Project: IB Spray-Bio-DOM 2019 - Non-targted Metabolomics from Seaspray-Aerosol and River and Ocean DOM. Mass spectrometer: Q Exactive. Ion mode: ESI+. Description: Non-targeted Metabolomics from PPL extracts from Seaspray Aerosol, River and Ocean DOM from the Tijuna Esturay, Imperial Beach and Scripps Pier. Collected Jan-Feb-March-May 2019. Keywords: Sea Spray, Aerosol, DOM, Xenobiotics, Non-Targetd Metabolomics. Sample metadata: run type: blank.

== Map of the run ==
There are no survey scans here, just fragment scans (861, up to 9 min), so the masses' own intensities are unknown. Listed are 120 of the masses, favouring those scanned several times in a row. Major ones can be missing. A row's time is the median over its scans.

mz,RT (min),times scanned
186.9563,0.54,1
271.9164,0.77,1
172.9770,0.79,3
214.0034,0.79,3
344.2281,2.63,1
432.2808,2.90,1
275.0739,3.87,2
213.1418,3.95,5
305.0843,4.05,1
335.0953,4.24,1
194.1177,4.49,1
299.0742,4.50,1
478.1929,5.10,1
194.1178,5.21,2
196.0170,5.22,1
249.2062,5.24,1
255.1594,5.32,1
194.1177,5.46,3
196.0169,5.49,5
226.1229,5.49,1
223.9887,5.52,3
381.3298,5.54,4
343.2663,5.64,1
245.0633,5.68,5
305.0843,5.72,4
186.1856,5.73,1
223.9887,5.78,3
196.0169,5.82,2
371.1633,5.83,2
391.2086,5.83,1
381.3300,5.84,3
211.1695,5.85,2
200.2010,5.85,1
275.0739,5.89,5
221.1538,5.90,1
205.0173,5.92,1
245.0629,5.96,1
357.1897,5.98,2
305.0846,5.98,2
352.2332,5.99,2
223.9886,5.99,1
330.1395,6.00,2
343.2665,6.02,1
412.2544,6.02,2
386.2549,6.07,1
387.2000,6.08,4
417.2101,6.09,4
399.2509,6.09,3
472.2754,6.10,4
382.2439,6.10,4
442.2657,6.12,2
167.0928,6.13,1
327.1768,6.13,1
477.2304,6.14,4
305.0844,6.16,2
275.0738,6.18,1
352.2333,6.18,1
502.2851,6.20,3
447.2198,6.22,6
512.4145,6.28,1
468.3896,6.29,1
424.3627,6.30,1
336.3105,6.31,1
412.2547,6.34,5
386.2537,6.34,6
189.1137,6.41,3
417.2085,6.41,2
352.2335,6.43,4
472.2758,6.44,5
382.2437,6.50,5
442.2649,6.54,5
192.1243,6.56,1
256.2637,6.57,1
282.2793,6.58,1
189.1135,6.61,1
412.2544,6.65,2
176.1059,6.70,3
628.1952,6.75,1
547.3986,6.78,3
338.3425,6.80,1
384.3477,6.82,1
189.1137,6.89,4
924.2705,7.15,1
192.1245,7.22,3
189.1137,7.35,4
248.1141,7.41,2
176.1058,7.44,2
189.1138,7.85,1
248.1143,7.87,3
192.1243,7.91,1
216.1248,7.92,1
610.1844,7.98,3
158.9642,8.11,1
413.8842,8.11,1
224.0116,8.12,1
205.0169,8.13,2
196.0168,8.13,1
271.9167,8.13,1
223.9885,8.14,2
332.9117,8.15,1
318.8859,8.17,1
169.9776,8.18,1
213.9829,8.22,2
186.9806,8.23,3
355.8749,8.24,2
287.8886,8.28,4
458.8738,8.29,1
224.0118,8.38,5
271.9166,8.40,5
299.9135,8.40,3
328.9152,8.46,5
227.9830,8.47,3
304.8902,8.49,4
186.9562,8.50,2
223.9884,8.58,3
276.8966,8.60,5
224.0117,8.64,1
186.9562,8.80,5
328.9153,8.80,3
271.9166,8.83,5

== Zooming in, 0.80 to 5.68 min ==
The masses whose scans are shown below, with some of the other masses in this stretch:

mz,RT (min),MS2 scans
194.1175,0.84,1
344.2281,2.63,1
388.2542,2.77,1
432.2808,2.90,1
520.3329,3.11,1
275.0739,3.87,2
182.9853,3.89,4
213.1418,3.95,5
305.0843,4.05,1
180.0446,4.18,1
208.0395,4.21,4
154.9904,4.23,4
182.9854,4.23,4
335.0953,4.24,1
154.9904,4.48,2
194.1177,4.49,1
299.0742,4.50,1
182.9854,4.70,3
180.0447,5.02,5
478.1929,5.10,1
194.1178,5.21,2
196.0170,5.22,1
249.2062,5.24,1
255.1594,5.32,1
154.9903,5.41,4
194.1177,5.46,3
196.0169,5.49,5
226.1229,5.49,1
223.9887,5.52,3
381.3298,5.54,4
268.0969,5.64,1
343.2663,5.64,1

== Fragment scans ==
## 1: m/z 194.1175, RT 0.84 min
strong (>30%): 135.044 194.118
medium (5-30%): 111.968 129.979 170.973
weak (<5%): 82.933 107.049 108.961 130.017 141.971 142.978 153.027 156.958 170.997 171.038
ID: Composition C11H16NO2+; not identified further. Estimated probability 0.96.
Ranked candidates for C11H16NO2 [M]+: (4-carboxyphenyl)methyl-trimethylazanium, C[N+](C)(C)Cc1ccc(C(=O)O)cc1: 49% | not listed: 51%
Assigned peaks: 107.049: C7H7O+ loss of C4H9NO | 135.044: C8H7O2+ loss of C3H9N | 194.118: C11H16NO2+ (precursor)

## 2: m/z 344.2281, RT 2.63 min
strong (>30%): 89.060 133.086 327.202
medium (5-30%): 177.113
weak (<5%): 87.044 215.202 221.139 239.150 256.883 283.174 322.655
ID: Best structure, with high confidence: heptaethylene glycol, OCCOCCOCCOCCOCCOCCOCCO (C14H30O8, [M+NH4]+). Estimated probability 0.96. Class: Organooxygen compounds.
Ranked candidates for C14H30O8 [M+NH4]+: heptaethylene glycol, OCCOCCOCCOCCOCCOCCOCCO: 96% | not listed: 4%
Assigned peaks: 89.060: C4H9O2+ (*CCOCCO) | 133.086: C6H13O3+ (*CCOCCOCCO) | 177.113: C8H17O4+ (*CCOCCOCCOCCO) | 283.174: C12H27O7+ (*OCCOCCOCCOCCOCCOCCO) | 327.202: C14H31O8+ loss of NH3

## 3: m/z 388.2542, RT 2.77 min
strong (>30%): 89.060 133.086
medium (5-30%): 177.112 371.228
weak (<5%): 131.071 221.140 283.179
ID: Best structure, with high confidence: Octaethylene glycol, OCCOCCOCCOCCOCCOCCOCCOCCO (C16H34O9, [M+NH4]+). Estimated probability 0.91. Class: Organooxygen compounds.
Ranked candidates for C16H34O9 [M+NH4]+: Octaethylene glycol, OCCOCCOCCOCCOCCOCCOCCOCCO: 91% | not listed: 9%
Assigned peaks: 89.060: C4H9O2+ (*CCOCCO) | 133.086: C6H13O3+ (*CCOCCOCCO) | 177.112: C8H17O4+ (*CCOCCOCCOCCO) | 371.228: C16H35O9+ loss of NH3

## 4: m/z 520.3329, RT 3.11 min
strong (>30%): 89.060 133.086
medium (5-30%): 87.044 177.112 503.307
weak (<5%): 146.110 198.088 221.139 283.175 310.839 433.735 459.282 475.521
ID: Putatively undecaethylene glycol (C22H46O12, [M+NH4]+): OCCOCCOCCOCCOCCOCCOCCOCCOCCOCCOCCO. Class: Organic oxygen compounds / Organooxygen compounds.
Assigned peaks: 87.044: C4H7O2+ | 89.060: C4H9O2+ (*CCOCCO) | 133.086: C6H13O3+ (*CCOCCOCCO) | 177.112: C8H17O4+ (*CCOCCOCCOCCO) | 221.139: C10H21O5+ (*CCOCCOCCOCCOCCO) | 503.307: C22H47O12+ loss of NH3

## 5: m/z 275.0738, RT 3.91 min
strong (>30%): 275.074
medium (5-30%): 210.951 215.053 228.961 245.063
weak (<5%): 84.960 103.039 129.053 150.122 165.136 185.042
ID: Best ion formula, uncertain: C9H16NaO8+. Estimated probability 0.60.
Ranked candidates for C9H16O8 [M+Na]+: acetyloxymethoxymethoxymethoxymethoxymethyl acetate, CC(=O)OCOCOCOCOCOC(C)=O: 35% | CC(=O)OCOCOC(CO)CC(=O)OCO: 4% | not listed: 61%
Assigned peaks: 103.039: C4H7O3+ loss of C5H9NaO5 | 185.042: C6H10NaO5+ loss of C3H6O3 | 215.053: C7H12NaO6+ loss of C2H4O2 | 245.063: C8H14NaO7+ loss of CH2O | 275.074: C9H16NaO8+ (precursor)

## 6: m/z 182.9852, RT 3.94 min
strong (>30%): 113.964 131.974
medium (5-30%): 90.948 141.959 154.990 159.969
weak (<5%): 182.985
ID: Reads as inorganic or metal-containing ion. Estimated probability 0.80.

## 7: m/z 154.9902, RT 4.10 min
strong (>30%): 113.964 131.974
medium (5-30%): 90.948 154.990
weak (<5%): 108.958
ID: Reads as inorganic or metal-containing ion. Estimated probability 0.80.

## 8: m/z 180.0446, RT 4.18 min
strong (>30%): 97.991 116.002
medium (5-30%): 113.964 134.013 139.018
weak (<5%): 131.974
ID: Likely calcium adduct ion: CaC6H10N3O+. Estimated probability 0.79.

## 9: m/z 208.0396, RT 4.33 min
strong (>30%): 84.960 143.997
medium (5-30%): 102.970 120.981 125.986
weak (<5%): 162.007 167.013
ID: Likely calcium adduct ion: CaC7H10N3O2+. Estimated probability 0.80.

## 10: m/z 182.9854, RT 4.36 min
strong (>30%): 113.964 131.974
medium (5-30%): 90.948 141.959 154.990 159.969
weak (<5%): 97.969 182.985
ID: Reads as inorganic or metal-containing ion. Estimated probability 0.80.

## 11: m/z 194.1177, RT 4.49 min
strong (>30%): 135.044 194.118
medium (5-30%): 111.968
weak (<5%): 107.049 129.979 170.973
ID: Composition C11H16NO2+; not identified further. A better scan would help confirm this. Estimated probability 0.98.
Ranked candidates for C11H16NO2 [M]+: (4-carboxyphenyl)methyl-trimethylazanium, C[N+](C)(C)Cc1ccc(C(=O)O)cc1: 33% | not listed: 67%
Assigned peaks: 107.049: C7H7O+ loss of C4H9NO | 135.044: C8H7O2+ loss of C3H9N | 194.118: C11H16NO2+ (precursor)

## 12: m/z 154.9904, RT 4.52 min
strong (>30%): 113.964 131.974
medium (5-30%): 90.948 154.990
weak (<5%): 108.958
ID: Reads as inorganic or metal-containing ion. Estimated probability 0.80.

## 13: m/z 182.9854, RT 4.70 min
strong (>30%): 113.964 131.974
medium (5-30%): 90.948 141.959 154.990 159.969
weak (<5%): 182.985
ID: Reads as inorganic or metal-containing ion. Estimated probability 0.80.

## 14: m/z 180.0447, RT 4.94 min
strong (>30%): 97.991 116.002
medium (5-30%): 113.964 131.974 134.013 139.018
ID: Likely calcium adduct ion: CaC6H10N3O+. Estimated probability 0.79.

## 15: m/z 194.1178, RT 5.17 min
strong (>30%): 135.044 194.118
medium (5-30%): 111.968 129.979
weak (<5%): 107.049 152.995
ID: Composition C11H16NO2+; not identified further. Estimated probability 1.00.
Ranked candidates for C11H16NO2 [M]+: (4-carboxyphenyl)methyl-trimethylazanium, C[N+](C)(C)Cc1ccc(C(=O)O)cc1: 37% | not listed: 63%
Assigned peaks: 107.049: C7H7O+ loss of C4H9NO | 135.044: C8H7O2+ loss of C3H9N | 194.118: C11H16NO2+ (precursor)

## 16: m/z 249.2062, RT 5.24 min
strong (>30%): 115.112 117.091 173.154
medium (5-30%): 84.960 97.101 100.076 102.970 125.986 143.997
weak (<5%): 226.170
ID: Ion C13H29O4+, likely [M+H]+ of C13H28O4; structure open. Estimated probability 0.99. Class: Organooxygen compounds.
Assigned peaks: 97.101: C7H13+ | 115.112: C7H15O+ loss of C6H14O3 | 117.091: C6H13O2+ loss of C7H16O2 | 173.154: C10H21O2+ loss of C3H8O2

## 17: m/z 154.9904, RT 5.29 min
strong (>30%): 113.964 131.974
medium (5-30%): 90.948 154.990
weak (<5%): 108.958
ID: Reads as inorganic or metal-containing ion. Estimated probability 0.80.

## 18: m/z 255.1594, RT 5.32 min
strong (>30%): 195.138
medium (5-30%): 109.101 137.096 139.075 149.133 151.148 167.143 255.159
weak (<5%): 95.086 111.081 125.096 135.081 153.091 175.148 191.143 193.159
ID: Composition C14H23O4+; not identified further. Estimated probability 0.99.
Assigned peaks: 95.086: C7H11+ loss of C7H12O4 | 109.101: C8H13+ loss of C6H10O4 | 137.096: C9H13O+ loss of C5H10O3 | 139.075: C8H11O2+ loss of C6H12O2 | 149.133: C11H17+ loss of C3H6O4 | 151.148: C11H19+ loss of C3H4O4 | 167.143: C11H19O+ loss of C3H4O3 | 195.138: C12H19O2+ loss of C2H4O2 | 255.159: C14H23O4+ (precursor)

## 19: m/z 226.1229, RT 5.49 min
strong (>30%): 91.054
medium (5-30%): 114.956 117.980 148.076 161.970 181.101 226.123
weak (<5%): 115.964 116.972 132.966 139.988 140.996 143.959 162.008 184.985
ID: Composition C15H16NO+; not identified further. Estimated probability 0.93. Class: Benzene and substituted derivatives.
Assigned peaks: 91.054: C7H7+ loss of C8H9NO | 148.076: C9H10NO+ loss of C6H6 | 181.101: C14H13+ loss of CH3NO | 226.123: C15H16NO+ (precursor)

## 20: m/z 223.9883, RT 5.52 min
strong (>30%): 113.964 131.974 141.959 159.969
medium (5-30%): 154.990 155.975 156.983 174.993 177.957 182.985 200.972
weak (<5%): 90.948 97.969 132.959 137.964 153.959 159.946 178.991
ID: Reads as inorganic or metal-containing ion. Estimated probability 0.80.

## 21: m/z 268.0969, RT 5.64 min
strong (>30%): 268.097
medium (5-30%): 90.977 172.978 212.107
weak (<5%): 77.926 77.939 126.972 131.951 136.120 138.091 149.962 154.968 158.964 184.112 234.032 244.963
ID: Composition C16H14NO3+; not identified further. A better scan would help confirm this.

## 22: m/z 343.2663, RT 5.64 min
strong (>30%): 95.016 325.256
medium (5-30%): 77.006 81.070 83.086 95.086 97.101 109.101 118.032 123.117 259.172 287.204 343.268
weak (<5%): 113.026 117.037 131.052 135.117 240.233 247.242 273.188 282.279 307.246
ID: Ion C20H39O2S+, likely [M+H]+ of C20H38O2S; structure open. Estimated probability 0.76.
Ranked candidates for C20H38O2S [M+H]+: CCCCCC=CCC=CCCCCCCCCS(=O)CCO (in silico): 18% | not listed: 82%
Assigned peaks: 77.006: C2H5OS+ | 81.070: C6H9+ | 83.086: C6H11+ | 95.016: C2H7O2S+ | 95.086: C7H11+ | 97.101: C7H13+ | 109.101: C8H13+ | 123.117: C9H15+ | 247.242: C18H31+ | 259.172: C14H27O2S+ loss of C6H12 | 273.188: C15H29O2S+ loss of C5H10 | 287.204: C16H31O2S+ loss of C4H8 | 307.246: C20H35S+ loss of 2 H2O | 325.256: C20H37OS+ loss of H2O | 343.268: C20H39O2S+ (precursor)

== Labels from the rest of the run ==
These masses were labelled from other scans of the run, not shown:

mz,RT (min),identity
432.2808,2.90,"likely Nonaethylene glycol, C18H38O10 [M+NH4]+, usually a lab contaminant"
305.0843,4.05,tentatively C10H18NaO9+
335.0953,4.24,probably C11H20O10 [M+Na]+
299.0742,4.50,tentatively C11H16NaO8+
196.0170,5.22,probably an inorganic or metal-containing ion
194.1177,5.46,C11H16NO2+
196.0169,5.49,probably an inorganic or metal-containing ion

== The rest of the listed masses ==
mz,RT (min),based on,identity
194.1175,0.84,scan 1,C11H16NO2+
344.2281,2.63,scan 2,"heptaethylene glycol, C14H30O8 [M+NH4]+, usually a lab contaminant"
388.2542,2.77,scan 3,"Octaethylene glycol, C16H34O9 [M+NH4]+, usually a lab contaminant"
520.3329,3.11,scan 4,"putatively undecaethylene glycol, C22H46O12 [M+NH4]+, usually a lab contaminant"
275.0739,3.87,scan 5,tentatively C9H16NaO8+
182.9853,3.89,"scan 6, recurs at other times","probably an inorganic or metal-containing ion (perhaps background, or a peak's tail)"
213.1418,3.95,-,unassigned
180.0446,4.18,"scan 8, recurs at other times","probably a calcium adduct ion (perhaps background, or a peak's tail)"
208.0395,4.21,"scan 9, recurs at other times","probably a calcium adduct ion (perhaps background, or a peak's tail)"
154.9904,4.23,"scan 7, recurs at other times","probably an inorganic or metal-containing ion (perhaps background, or a peak's tail)"
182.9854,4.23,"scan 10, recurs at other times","probably an inorganic or metal-containing ion (perhaps background, or a peak's tail)"
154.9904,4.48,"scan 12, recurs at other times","probably an inorganic or metal-containing ion (perhaps background, or a peak's tail)"
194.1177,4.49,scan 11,probably C11H16NO2+
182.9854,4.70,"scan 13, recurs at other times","probably an inorganic or metal-containing ion (perhaps background, or a peak's tail)"
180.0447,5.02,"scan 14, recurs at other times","probably a calcium adduct ion (perhaps background, or a peak's tail)"
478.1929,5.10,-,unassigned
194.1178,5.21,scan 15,C11H16NO2+
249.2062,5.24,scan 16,probably C13H28O4 [M+H]+
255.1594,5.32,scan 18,C14H23O4+
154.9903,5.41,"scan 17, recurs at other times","probably an inorganic or metal-containing ion (perhaps background, or a peak's tail)"
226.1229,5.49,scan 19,C15H16NO+
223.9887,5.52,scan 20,probably an inorganic or metal-containing ion
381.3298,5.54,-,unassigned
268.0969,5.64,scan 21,probably C16H14NO3+
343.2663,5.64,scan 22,probably C20H38O2S [M+H]+